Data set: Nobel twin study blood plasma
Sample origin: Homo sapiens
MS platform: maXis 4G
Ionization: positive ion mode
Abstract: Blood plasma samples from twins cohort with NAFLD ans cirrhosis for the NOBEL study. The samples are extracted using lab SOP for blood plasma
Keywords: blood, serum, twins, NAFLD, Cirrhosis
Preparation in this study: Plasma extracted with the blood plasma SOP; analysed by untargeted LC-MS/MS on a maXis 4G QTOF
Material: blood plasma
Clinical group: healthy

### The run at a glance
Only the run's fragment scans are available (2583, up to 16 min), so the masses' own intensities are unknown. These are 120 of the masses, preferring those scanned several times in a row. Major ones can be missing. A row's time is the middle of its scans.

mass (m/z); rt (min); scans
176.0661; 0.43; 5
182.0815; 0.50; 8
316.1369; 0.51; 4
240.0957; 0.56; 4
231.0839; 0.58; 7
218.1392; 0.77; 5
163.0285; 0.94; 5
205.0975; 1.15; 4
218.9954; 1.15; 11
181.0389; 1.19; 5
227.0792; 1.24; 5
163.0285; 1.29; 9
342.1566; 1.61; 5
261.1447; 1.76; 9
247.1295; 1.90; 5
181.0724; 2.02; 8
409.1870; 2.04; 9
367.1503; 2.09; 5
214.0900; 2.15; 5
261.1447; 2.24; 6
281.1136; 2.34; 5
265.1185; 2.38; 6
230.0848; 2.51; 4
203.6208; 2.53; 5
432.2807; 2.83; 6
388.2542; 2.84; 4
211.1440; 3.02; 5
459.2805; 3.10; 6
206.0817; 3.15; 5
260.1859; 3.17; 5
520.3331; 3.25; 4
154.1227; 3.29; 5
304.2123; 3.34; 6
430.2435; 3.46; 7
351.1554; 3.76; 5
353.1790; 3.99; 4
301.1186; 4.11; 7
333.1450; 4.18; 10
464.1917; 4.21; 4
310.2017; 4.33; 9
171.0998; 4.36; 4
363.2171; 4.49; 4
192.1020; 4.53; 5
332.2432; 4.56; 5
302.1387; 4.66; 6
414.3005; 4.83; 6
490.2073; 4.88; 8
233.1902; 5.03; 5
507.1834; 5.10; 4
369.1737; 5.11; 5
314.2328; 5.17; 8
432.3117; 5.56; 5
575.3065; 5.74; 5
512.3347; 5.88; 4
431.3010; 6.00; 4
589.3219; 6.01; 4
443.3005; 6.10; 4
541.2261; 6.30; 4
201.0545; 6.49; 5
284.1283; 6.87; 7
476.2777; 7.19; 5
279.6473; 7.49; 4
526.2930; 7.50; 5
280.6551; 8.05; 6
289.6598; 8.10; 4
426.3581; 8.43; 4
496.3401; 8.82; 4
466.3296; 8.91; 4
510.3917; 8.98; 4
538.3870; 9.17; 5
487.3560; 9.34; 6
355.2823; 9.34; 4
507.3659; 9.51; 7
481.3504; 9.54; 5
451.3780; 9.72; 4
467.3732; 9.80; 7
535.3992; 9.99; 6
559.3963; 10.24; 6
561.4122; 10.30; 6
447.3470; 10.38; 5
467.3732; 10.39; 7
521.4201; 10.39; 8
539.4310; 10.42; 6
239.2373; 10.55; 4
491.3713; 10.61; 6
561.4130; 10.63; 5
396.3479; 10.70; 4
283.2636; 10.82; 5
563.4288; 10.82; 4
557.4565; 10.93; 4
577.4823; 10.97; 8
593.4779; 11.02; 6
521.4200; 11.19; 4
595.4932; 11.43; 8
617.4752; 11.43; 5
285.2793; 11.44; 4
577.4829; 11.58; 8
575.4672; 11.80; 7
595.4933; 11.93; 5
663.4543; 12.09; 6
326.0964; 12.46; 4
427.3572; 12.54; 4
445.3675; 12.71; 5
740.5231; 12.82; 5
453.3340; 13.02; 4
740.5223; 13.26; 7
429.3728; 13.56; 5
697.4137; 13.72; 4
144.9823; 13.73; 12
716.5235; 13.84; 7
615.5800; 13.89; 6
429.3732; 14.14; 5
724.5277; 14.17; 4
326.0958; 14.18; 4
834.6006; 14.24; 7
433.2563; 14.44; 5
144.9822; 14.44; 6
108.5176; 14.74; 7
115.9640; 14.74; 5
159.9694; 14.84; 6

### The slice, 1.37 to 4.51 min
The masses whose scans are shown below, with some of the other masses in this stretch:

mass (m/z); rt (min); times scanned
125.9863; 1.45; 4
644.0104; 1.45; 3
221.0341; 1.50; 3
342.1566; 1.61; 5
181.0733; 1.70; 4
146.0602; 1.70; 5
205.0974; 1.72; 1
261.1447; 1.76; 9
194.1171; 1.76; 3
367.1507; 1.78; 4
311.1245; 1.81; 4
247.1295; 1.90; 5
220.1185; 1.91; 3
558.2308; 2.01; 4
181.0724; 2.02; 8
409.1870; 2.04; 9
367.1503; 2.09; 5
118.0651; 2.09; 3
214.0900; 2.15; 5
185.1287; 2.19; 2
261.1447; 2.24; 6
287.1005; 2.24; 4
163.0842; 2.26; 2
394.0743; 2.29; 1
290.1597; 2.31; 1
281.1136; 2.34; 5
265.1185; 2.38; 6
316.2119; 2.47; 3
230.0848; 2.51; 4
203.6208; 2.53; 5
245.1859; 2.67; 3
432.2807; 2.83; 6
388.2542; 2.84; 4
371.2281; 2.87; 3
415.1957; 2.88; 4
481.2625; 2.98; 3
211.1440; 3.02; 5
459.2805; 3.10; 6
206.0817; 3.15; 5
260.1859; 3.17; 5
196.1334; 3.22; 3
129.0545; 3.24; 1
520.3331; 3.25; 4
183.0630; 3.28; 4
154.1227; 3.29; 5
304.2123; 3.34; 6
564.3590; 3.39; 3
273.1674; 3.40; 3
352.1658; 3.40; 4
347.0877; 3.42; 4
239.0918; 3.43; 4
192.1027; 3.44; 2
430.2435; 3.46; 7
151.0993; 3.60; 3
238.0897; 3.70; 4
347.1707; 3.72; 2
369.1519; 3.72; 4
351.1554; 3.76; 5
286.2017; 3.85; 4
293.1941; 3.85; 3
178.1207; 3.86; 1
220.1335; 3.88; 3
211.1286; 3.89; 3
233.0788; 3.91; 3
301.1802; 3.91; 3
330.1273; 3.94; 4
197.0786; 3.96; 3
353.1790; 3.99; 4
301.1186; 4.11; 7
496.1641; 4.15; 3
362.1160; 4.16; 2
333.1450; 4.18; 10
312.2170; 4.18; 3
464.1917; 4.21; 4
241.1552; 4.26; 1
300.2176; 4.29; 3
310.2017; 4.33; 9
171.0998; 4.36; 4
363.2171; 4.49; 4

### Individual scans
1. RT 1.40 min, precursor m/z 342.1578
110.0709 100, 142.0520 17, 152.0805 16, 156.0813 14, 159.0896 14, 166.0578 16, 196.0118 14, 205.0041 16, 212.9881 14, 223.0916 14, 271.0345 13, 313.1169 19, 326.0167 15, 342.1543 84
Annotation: By mass alone: 156.0813 C11H10N+, 110.0709 C5H8N3+. Commonly read as 110.0709 (histidine immonium), though other structures fit.

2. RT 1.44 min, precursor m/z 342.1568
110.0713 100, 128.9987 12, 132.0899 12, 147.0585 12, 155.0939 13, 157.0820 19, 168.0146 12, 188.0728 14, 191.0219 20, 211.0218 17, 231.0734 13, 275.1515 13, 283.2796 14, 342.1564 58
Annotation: Composition C17H20N5O3+; not identified further. This scan alone may not settle the call.

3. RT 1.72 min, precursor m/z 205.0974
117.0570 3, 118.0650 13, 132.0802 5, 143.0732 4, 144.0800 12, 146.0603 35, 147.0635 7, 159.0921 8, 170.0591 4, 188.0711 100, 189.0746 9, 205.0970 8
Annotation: [M+H]+, C11H12N2O2, NC(Cc1c[nH]c2ccccc12)C(=O)O, Tryptophan [level 2] Ambiguous: O=C(O)CNCc1c[nH]c2ccccc12 fits too. Belongs to Indoles and derivatives.
Peak assignments:
  118.0650 C8H8N+ (loss of C3H5NO2)
  132.0802 C9H10N+ (loss of C2H3NO2)
  144.0800 C10H10N+ (loss of CH3NO2)
  146.0603 C9H8NO+ (loss of C2H5NO)
  159.0921 C10H11N2+ (loss of CH2O2)
  188.0711 C11H10NO2+ (loss of NH3)
  205.0970 C11H13N2O2+ (precursor)

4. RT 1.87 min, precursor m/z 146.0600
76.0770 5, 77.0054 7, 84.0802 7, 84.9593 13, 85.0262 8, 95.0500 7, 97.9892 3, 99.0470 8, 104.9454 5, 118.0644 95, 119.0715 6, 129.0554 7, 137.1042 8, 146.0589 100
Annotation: Composition C9H8NO+; not identified further. Confidence 0.92.
Peak assignments:
  118.0644 C8H8N+ (loss of CO)
  146.0589 C9H8NO+ (precursor)

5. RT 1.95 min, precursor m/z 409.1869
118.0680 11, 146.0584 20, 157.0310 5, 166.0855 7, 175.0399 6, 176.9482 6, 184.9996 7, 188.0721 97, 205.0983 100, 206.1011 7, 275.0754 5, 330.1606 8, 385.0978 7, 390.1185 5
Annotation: Composition C22H25N4O4+; not identified further. Confidence 0.96.
Peak assignments:
  175.0399 C10H7O3+
  205.0983 C11H13N2O2+
  330.1606 C21H20N3O+ (loss of CH5NO3)

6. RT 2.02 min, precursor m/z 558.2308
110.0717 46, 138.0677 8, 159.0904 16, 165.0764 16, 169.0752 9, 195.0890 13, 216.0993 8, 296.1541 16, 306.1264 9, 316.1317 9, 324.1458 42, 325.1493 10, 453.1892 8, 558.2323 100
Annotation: C25H32N7O8+; most likely C25H31N7O8 as [M+H]+. No structure assigned. Confidence 0.93. Class: Polypeptides.
Peak assignments:
  110.0717 C5H8N3+
  138.0677 C8H10O2+•
  169.0752 C11H9N2+
  195.0890 C10H13NO3+•
  216.0993 C9H10N7+
  306.1264 C20H18O3+•
  316.1317 C17H14N7+
  324.1458 C17H18N5O2+
  453.1892 C22H25N6O5+ (loss of C3H7NO3)
  558.2323 C25H32N7O8+ (precursor)
Candidates for C25H31N7O8 [M+H]+, with the chance of each:
  NC(Cc1cnc[nH]1)C(=O)NC(Cc1c[nH]c2ccccc12)C(=O)NC(CCC(=O)O)C(=O)NC(CO)C(=O)O (in silico) 14%
  NC(Cc1c[nH]c2ccccc12)C(=O)NC(Cc1cnc[nH]1)C(=O)NC(CCC(=O)O)C(=O)NC(CO)C(=O)O (in silico) 5%
  none of these 81%

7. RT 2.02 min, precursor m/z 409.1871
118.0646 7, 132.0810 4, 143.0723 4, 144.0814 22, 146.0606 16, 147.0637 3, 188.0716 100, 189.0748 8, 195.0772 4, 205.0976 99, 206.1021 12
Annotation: Composition C22H25N4O4+; not identified further. Confidence 0.99. Class: Indoles and derivatives.
Peak assignments:
  118.0646 C8H8N+
  132.0810 C9H10N+
  144.0814 C10H10N+
  146.0606 C9H8NO+
  188.0716 C11H10NO2+
  205.0976 C11H13N2O2+

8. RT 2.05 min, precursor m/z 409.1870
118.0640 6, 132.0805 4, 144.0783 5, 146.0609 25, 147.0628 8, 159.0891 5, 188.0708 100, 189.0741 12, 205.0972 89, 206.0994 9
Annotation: Composition C22H25N4O4+; not identified further. Confidence 0.99.
Peak assignments:
  146.0609 C9H8NO+
  188.0708 C11H10NO2+
  205.0972 C11H13N2O2+

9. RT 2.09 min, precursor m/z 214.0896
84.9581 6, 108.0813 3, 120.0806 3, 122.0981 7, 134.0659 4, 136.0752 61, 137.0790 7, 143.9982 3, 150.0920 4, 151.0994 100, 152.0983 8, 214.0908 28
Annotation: C10H16NO2S+; most likely C10H15NO2S as [M+H]+. No structure assigned. Confidence 0.93. Class: Pyridines and derivatives.
Peak assignments:
  136.0752 C8H10NO+ (loss of C2H6OS)
  150.0920 C9H12NO+ (loss of CH4OS)
  151.0994 C9H13NO+•
  214.0908 C10H16NO2S+ (precursor)
Candidates for C10H15NO2S [M+H]+, with the chance of each:
  4-methoxy-3,5-dimethyl-2-(methylsulfinylmethyl)pyridine, COc1c(C)cnc(CS(C)=O)c1C 15%
  none of these 85%

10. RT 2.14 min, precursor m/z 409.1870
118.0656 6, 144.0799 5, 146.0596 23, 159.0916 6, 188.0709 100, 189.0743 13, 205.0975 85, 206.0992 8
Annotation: Composition C22H25N4O4+; not identified further. Confidence 0.99.
Peak assignments:
  118.0656 C8H8N+
  146.0596 C9H8NO+
  159.0916 C10H11N2+
  188.0709 C11H10NO2+
  205.0975 C11H13N2O2+

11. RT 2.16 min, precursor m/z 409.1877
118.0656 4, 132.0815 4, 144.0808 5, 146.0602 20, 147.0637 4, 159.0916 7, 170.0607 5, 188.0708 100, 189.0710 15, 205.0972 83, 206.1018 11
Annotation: Composition C22H25N4O4+; not identified further. Confidence 0.99. Class: Indoles and derivatives.
Peak assignments:
  132.0815 C9H10N+
  144.0808 C10H10N+
  146.0602 C9H8NO+
  159.0916 C10H11N2+
  170.0607 C11H8NO+
  188.0708 C11H10NO2+
  189.0710 C15H9+
  205.0972 C11H13N2O2+

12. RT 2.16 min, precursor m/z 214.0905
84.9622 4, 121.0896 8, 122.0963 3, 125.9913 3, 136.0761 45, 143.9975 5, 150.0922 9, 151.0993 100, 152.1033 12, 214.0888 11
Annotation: C10H16NO2S+; most likely C10H15NO2S as [M+H]+. No structure assigned. Confidence 0.94. Class: Pyridines and derivatives.
Peak assignments:
  136.0761 C8H10NO+ (loss of C2H6OS)
  150.0922 C9H12NO+ (loss of CH4OS)
  151.0993 C9H13NO+•
  214.0888 C10H16NO2S+ (precursor)
Candidates for C10H15NO2S [M+H]+, with the chance of each:
  4-methoxy-3,5-dimethyl-2-(methylsulfinylmethyl)pyridine, COc1c(C)cnc(CS(C)=O)c1C 15%
  none of these 85%

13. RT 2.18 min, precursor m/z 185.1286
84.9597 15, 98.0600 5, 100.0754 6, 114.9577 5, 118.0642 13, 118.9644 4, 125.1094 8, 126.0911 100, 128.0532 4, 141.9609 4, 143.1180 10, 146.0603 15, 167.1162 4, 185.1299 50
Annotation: C9H17N2O2+; most likely C9H16N2O2 as [M+H]+. No structure assigned. Confidence 0.98.
Peak assignments:
  98.0600 C5H8NO+ (loss of C4H9NO)
  100.0754 C5H10NO+ (loss of C4H7NO)
  126.0911 C7H12NO+ (loss of C2H5NO)
  143.1180 C7H15N2O+ (loss of C2H2O)
  185.1299 C9H17N2O2+ (precursor)
Candidates for C9H16N2O2 [M+H]+, with the chance of each:
  N-[3-(2-oxopyrrolidin-1-yl)propyl]acetamide, CC(=O)NCCCN1CCCC1=O 43%
  none of these 57%

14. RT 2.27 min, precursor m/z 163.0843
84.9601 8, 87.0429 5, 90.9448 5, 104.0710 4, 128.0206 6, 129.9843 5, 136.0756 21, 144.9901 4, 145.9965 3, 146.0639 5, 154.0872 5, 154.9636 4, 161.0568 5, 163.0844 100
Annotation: By mass alone: 104.0710 C4H10NO2+.

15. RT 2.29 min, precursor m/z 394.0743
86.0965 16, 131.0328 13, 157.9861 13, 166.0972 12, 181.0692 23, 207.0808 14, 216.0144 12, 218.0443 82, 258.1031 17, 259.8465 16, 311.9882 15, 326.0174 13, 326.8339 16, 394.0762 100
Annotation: Ion formula probably C15H17NNaO10+. Another ion of the same compound would help confirm this.

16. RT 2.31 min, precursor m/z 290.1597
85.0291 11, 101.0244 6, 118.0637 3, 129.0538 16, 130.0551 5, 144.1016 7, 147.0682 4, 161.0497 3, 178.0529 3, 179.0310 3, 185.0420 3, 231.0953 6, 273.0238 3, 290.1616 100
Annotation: acylcarnitine; CAR 6:1;O2; C13H23NO6; [M+H]+. The places of the oxygens and of any double bond are not determined.
Peak assignments:
  85.0291 C4H5O2+
  101.0244 C4H5O3+ (loss of C9H19NO3)
  129.0538 C6H9O3+ (loss of C7H15NO3)
  144.1016 C7H14NO2+ (loss of C6H10O4)
  147.0682 C9H9NO+•

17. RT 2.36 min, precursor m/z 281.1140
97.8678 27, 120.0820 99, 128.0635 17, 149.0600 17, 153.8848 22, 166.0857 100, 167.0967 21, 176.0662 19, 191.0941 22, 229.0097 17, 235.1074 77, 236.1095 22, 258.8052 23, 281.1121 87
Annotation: Ion formula probably C13H17N2O5+. This scan alone may not settle the call.

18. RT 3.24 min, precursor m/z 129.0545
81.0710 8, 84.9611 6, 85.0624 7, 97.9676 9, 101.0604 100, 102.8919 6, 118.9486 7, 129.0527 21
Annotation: C6H9O3+; most likely C6H8O3 as [M+H]+. No structure assigned. Confidence 0.95.
Peak assignments:
  101.0604 C5H9O2+ (loss of CO)
Candidates for C6H8O3 [M+H]+, with the chance of each:
  Furaneol, CC1=C(O)C(=O)C(C)O1 33%
  4,4-dimethyl-5-methylidenedioxolan-3-one, C=C1OOC(=O)C1(C)C 9%
  5-methylperoxypenta-2,4-dienal, COOC=CC=CC=O 7%
  none of these 51%

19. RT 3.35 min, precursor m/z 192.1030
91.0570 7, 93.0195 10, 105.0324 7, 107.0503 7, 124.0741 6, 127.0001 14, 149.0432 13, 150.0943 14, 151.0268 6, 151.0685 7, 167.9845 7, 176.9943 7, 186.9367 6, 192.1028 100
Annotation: Unassigned.

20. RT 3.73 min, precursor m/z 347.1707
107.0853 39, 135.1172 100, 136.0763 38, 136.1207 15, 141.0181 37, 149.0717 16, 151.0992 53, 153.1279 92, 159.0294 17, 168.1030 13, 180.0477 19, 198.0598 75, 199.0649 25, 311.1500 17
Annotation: Composition C16H27O8+; not identified further. Confidence 0.97.
Peak assignments:
  107.0853 C8H11+
  135.1172 C10H15+
  141.0181 C6H5O4+
  153.1279 C10H17O+ (loss of C6H10O7)
  159.0294 C6H7O5+ (loss of C10H20O3)
  311.1500 C16H23O6+ (loss of 2 H2O)

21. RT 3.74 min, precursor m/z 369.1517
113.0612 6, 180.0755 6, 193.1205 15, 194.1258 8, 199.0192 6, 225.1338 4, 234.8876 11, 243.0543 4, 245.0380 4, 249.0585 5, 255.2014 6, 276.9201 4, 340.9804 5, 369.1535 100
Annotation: Ion formula probably C16H26NaO8+.

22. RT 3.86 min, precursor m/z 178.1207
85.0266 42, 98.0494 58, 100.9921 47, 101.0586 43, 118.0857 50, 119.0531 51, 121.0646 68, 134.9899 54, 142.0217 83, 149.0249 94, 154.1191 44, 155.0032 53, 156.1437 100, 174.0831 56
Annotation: By mass alone: 121.0646 C8H9O+.

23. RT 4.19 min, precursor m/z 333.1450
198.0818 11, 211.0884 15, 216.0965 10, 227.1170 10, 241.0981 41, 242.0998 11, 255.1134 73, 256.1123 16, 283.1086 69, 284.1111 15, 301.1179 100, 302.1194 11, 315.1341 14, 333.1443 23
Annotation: C17H21N2O5+; most likely C17H20N2O5 as [M+H]+. No structure assigned. Confidence 0.93.
Peak assignments:
  241.0981 C14H13N2O2+ (loss of C3H8O3)
  255.1134 C15H15N2O2+ (loss of C2H6O3)
  283.1086 C16H15N2O3+
  301.1179 C16H17N2O4+ (loss of CH4O)
  315.1341 C17H19N2O4+ (loss of H2O)
  333.1443 C17H21N2O5+ (precursor)

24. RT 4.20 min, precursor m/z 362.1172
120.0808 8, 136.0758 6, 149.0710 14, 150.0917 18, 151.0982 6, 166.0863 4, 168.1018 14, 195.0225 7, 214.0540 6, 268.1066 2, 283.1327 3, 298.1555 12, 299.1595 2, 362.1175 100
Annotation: Formula C17H19N3O4S, ion [M+H]+. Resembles Omeprazole sulfone (COc1ccc2[nH]c(S(=O)(=O)Cc3ncc(C)c(OC)c3C)nc2c1) but not peak for peak; possibly an isomer. Class: Organoheterocyclic compounds > Benzimidazoles.
Peak assignments:
  120.0808 C8H10N+
  136.0758 C8H10NO+
  149.0710 C8H9N2O+
  150.0917 C9H12NO+
  166.0863 C9H12NO2+ (loss of C8H8N2O2S)
  168.1018 C9H14NO2+ (loss of C8H6N2O2S)
  214.0540 C9H12NO3S+ (loss of C8H8N2O)
  283.1327 C16H17N3O2+•
  298.1555 C17H20N3O2+ (loss of O2S)
  362.1175 C17H20N3O4S+ (precursor)

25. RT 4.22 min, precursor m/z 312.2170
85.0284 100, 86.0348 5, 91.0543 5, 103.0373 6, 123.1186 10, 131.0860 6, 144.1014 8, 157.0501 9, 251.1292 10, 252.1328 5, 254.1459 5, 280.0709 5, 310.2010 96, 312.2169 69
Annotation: Fragments are those of a acylcarnitine. Mass fits CAR 10:2, C17H29NO4, as [M+H]+.
Peak assignments:
  85.0284 C4H5O2+
  91.0543 C7H7+
  131.0860 C10H11+
  144.1014 C7H14NO2+ (loss of C10H16O2)
  157.0501 C7H9O4+ (loss of C10H21N)
  312.2169 C17H30NO4+ (precursor)

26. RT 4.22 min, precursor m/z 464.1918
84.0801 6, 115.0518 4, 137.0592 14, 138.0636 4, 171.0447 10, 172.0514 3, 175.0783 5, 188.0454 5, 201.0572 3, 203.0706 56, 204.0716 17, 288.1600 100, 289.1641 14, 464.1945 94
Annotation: C23H30NO9+; most likely C23H29NO9 as [M+H]+. No structure assigned. Confidence 0.93. Class: Organooxygen compounds.
Peak assignments:
  84.0801 C5H10N+
  137.0592 C8H9O2+
  171.0447 C11H7O2+
  203.0706 C12H11O3+
  288.1600 C17H22NO3+ (loss of C6H8O6)
  464.1945 C23H30NO9+ (precursor)
Candidates for C23H29NO9 [M+H]+, with the chance of each:
  COc1cc(C=CC=CC(=O)N2CCCCC2)ccc1OC1OC(C(=O)O)C(O)C(O)C1O (in silico) 21%
  COc1ccc(C=CC=CC(=O)N2CCCCC2)cc1OC1OC(C(=O)O)C(O)C(O)C1O (in silico) 3%
  none of these 76%

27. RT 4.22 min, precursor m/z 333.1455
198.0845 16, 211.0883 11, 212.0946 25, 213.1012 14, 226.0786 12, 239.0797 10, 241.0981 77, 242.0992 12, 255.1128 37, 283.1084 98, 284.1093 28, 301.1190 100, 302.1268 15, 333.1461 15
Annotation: C17H21N2O5+; most likely C17H20N2O5 as [M+H]+. No structure assigned. Confidence 0.93.
Peak assignments:
  212.0946 C13H12N2O+•
  239.0797 C11H13NO5+•
  241.0981 C14H13N2O2+ (loss of C3H8O3)
  255.1128 C15H15N2O2+ (loss of C2H6O3)
  283.1084 C16H15N2O3+
  301.1190 C16H17N2O4+ (loss of CH4O)
  302.1268 C16H18N2O4+•
  333.1461 C17H21N2O5+ (precursor)

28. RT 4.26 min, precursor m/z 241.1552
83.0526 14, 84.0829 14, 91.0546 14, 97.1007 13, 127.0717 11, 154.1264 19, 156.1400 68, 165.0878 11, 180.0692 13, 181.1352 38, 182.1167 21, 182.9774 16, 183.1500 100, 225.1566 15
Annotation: Ion formula probably C12H21N2O3+. Some main peaks are unassigned, so the spectrum may be mixed.

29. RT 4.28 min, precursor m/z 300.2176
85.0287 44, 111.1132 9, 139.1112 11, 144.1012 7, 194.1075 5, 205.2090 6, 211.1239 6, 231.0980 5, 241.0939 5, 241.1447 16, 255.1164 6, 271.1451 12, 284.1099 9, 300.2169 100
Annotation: CAR 9:1, C16H29NO4, [M+H]+; acylcarnitine by its class-specific fragments.
Peak assignments:
  85.0287 C4H5O2+
  139.1112 C9H15O+ (loss of C7H15NO3)
  144.1012 C7H14NO2+ (loss of C9H16O2)
  241.1447 C13H21O4+ (loss of C3H9N)
  300.2169 C16H30NO4+ (precursor)

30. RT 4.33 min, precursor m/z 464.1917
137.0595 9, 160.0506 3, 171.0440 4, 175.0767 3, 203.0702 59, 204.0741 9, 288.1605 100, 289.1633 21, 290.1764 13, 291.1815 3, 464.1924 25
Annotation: C23H30NO9+; most likely C23H29NO9 as [M+H]+. No structure assigned. Confidence 0.95. Class: Organooxygen compounds.
Peak assignments:
  137.0595 C8H9O2+
  203.0702 C12H11O3+
  288.1605 C17H22NO3+ (loss of C6H8O6)
  290.1764 C17H24NO3+ (loss of C6H6O6)
  464.1924 C23H30NO9+ (precursor)
Candidates for C23H29NO9 [M+H]+, with the chance of each:
  COc1cc(C=CC=CC(=O)N2CCCCC2)ccc1OC1OC(C(=O)O)C(O)C(O)C1O (in silico) 20%
  none of these 80%

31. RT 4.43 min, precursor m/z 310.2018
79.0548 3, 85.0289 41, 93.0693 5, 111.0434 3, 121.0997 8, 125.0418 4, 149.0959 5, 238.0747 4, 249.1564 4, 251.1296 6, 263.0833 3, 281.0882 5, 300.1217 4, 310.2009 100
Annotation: Composition C17H28NO4+; not identified further. Confidence 0.94.
Peak assignments:
  79.0548 C6H7+
  85.0289 C4H5O2+
  93.0693 C7H9+
  111.0434 C6H7O2+ (loss of C11H21NO2)
  149.0959 C10H13O+ (loss of C7H15NO3)
  310.2009 C17H28NO4+ (precursor)

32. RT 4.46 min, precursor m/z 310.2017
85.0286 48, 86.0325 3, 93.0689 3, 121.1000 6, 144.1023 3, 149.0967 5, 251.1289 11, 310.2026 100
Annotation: Lipid: CAR 10:3 (C17H27NO4, [M+H]+). The chain is known only by its carbons and double bonds.
Peak assignments:
  85.0286 C4H5O2+
  144.1023 C7H14NO2+ (loss of C10H14O2)
  149.0967 C10H13O+ (loss of C7H15NO3)
  251.1289 C14H19O4+ (loss of C3H9N)
  310.2026 C17H28NO4+ (precursor)

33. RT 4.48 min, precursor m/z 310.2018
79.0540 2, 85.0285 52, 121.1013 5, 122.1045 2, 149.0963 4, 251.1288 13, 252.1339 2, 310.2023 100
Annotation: [M+H]+ of CAR 10:3, C17H27NO4 (rule-based lipid annotation).
Peak assignments:
  85.0285 C4H5O2+
  121.1013 C9H13+ (loss of C8H15NO4)
  149.0963 C10H13O+ (loss of C7H15NO3)
  251.1288 C14H19O4+ (loss of C3H9N)
  310.2023 C17H28NO4+ (precursor)

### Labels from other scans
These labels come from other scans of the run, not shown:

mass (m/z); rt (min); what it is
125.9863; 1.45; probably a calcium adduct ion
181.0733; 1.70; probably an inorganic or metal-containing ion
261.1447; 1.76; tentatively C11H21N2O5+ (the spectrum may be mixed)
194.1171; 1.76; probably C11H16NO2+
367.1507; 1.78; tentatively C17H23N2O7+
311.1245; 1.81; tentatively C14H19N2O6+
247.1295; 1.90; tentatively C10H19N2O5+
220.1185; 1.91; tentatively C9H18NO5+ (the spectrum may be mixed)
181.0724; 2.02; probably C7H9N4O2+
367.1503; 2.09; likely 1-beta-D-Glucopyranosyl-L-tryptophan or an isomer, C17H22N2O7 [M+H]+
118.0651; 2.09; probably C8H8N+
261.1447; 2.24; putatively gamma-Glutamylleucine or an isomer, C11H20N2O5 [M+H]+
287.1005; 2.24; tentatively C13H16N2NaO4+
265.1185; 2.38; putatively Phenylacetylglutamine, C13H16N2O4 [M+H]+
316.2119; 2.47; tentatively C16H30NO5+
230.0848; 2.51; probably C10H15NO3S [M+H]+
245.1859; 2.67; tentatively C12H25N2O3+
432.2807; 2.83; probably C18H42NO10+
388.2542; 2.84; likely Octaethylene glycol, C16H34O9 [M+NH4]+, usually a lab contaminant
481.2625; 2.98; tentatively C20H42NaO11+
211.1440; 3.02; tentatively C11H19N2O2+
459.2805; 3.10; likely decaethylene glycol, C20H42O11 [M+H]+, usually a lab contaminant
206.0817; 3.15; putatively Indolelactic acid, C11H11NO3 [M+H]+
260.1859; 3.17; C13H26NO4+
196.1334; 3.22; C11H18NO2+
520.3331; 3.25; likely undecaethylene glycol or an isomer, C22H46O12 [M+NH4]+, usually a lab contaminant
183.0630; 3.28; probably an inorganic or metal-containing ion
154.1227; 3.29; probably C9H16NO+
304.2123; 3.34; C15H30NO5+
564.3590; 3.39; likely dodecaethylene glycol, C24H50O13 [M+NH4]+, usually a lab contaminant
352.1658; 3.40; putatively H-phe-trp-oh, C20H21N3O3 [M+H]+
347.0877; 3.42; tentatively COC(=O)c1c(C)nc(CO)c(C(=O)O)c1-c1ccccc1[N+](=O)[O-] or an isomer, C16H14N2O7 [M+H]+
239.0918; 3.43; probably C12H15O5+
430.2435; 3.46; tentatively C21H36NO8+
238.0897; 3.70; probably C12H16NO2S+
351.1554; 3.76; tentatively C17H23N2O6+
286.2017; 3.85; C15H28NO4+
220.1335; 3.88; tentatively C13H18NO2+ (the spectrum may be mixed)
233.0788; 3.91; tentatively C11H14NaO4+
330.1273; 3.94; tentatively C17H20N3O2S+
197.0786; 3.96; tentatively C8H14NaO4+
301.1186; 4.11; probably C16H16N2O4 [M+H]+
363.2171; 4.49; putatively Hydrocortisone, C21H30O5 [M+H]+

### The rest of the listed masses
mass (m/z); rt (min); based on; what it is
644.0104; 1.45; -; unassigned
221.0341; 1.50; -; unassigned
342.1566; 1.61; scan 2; probably C17H20N5O3+
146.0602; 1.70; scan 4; C9H8NO+
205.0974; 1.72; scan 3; putatively Tryptophan or an isomer, C11H12N2O2 [M+H]+
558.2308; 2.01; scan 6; probably C25H31N7O8 [M+H]+
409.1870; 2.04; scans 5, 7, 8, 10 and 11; C22H25N4O4+
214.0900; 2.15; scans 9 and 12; probably C10H15NO2S [M+H]+
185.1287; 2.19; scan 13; probably C9H16N2O2 [M+H]+
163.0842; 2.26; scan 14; unassigned
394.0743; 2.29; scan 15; tentatively C15H17NNaO10+
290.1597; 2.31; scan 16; CAR 6:1;O2, C13H23NO6 [M+H]+
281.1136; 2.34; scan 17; tentatively C13H17N2O5+
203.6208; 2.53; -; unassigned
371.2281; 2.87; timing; probably [M+H]+ of the molecule that gives 388.2542 (likely Octaethylene glycol), usually a lab contaminant
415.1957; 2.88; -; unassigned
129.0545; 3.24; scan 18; probably C6H8O3 [M+H]+
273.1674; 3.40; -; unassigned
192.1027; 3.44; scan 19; unassigned
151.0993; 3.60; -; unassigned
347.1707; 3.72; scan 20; C16H27O8+
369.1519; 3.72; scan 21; tentatively C16H26NaO8+
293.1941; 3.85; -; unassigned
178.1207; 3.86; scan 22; unassigned
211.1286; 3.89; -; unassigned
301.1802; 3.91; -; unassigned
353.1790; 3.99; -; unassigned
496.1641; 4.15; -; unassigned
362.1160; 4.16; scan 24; tentatively Omeprazole sulfone or an isomer, C17H19N3O4S [M+H]+
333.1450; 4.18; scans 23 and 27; probably C17H20N2O5 [M+H]+
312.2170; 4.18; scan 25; CAR 10:2, C17H29NO4 [M+H]+
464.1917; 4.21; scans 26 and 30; probably C23H29NO9 [M+H]+
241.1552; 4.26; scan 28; tentatively C12H21N2O3+ (the spectrum may be mixed)
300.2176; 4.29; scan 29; CAR 9:1, C16H29NO4 [M+H]+
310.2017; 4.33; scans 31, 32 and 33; CAR 10:3, C17H27NO4 [M+H]+
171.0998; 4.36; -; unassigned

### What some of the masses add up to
- At 2.84 min, 2 masses probably come from one molecule, likely Octaethylene glycol (C16H34O9), usually a lab contaminant: 388.2542 [M+NH4]+ and 371.2281 [M+H]+.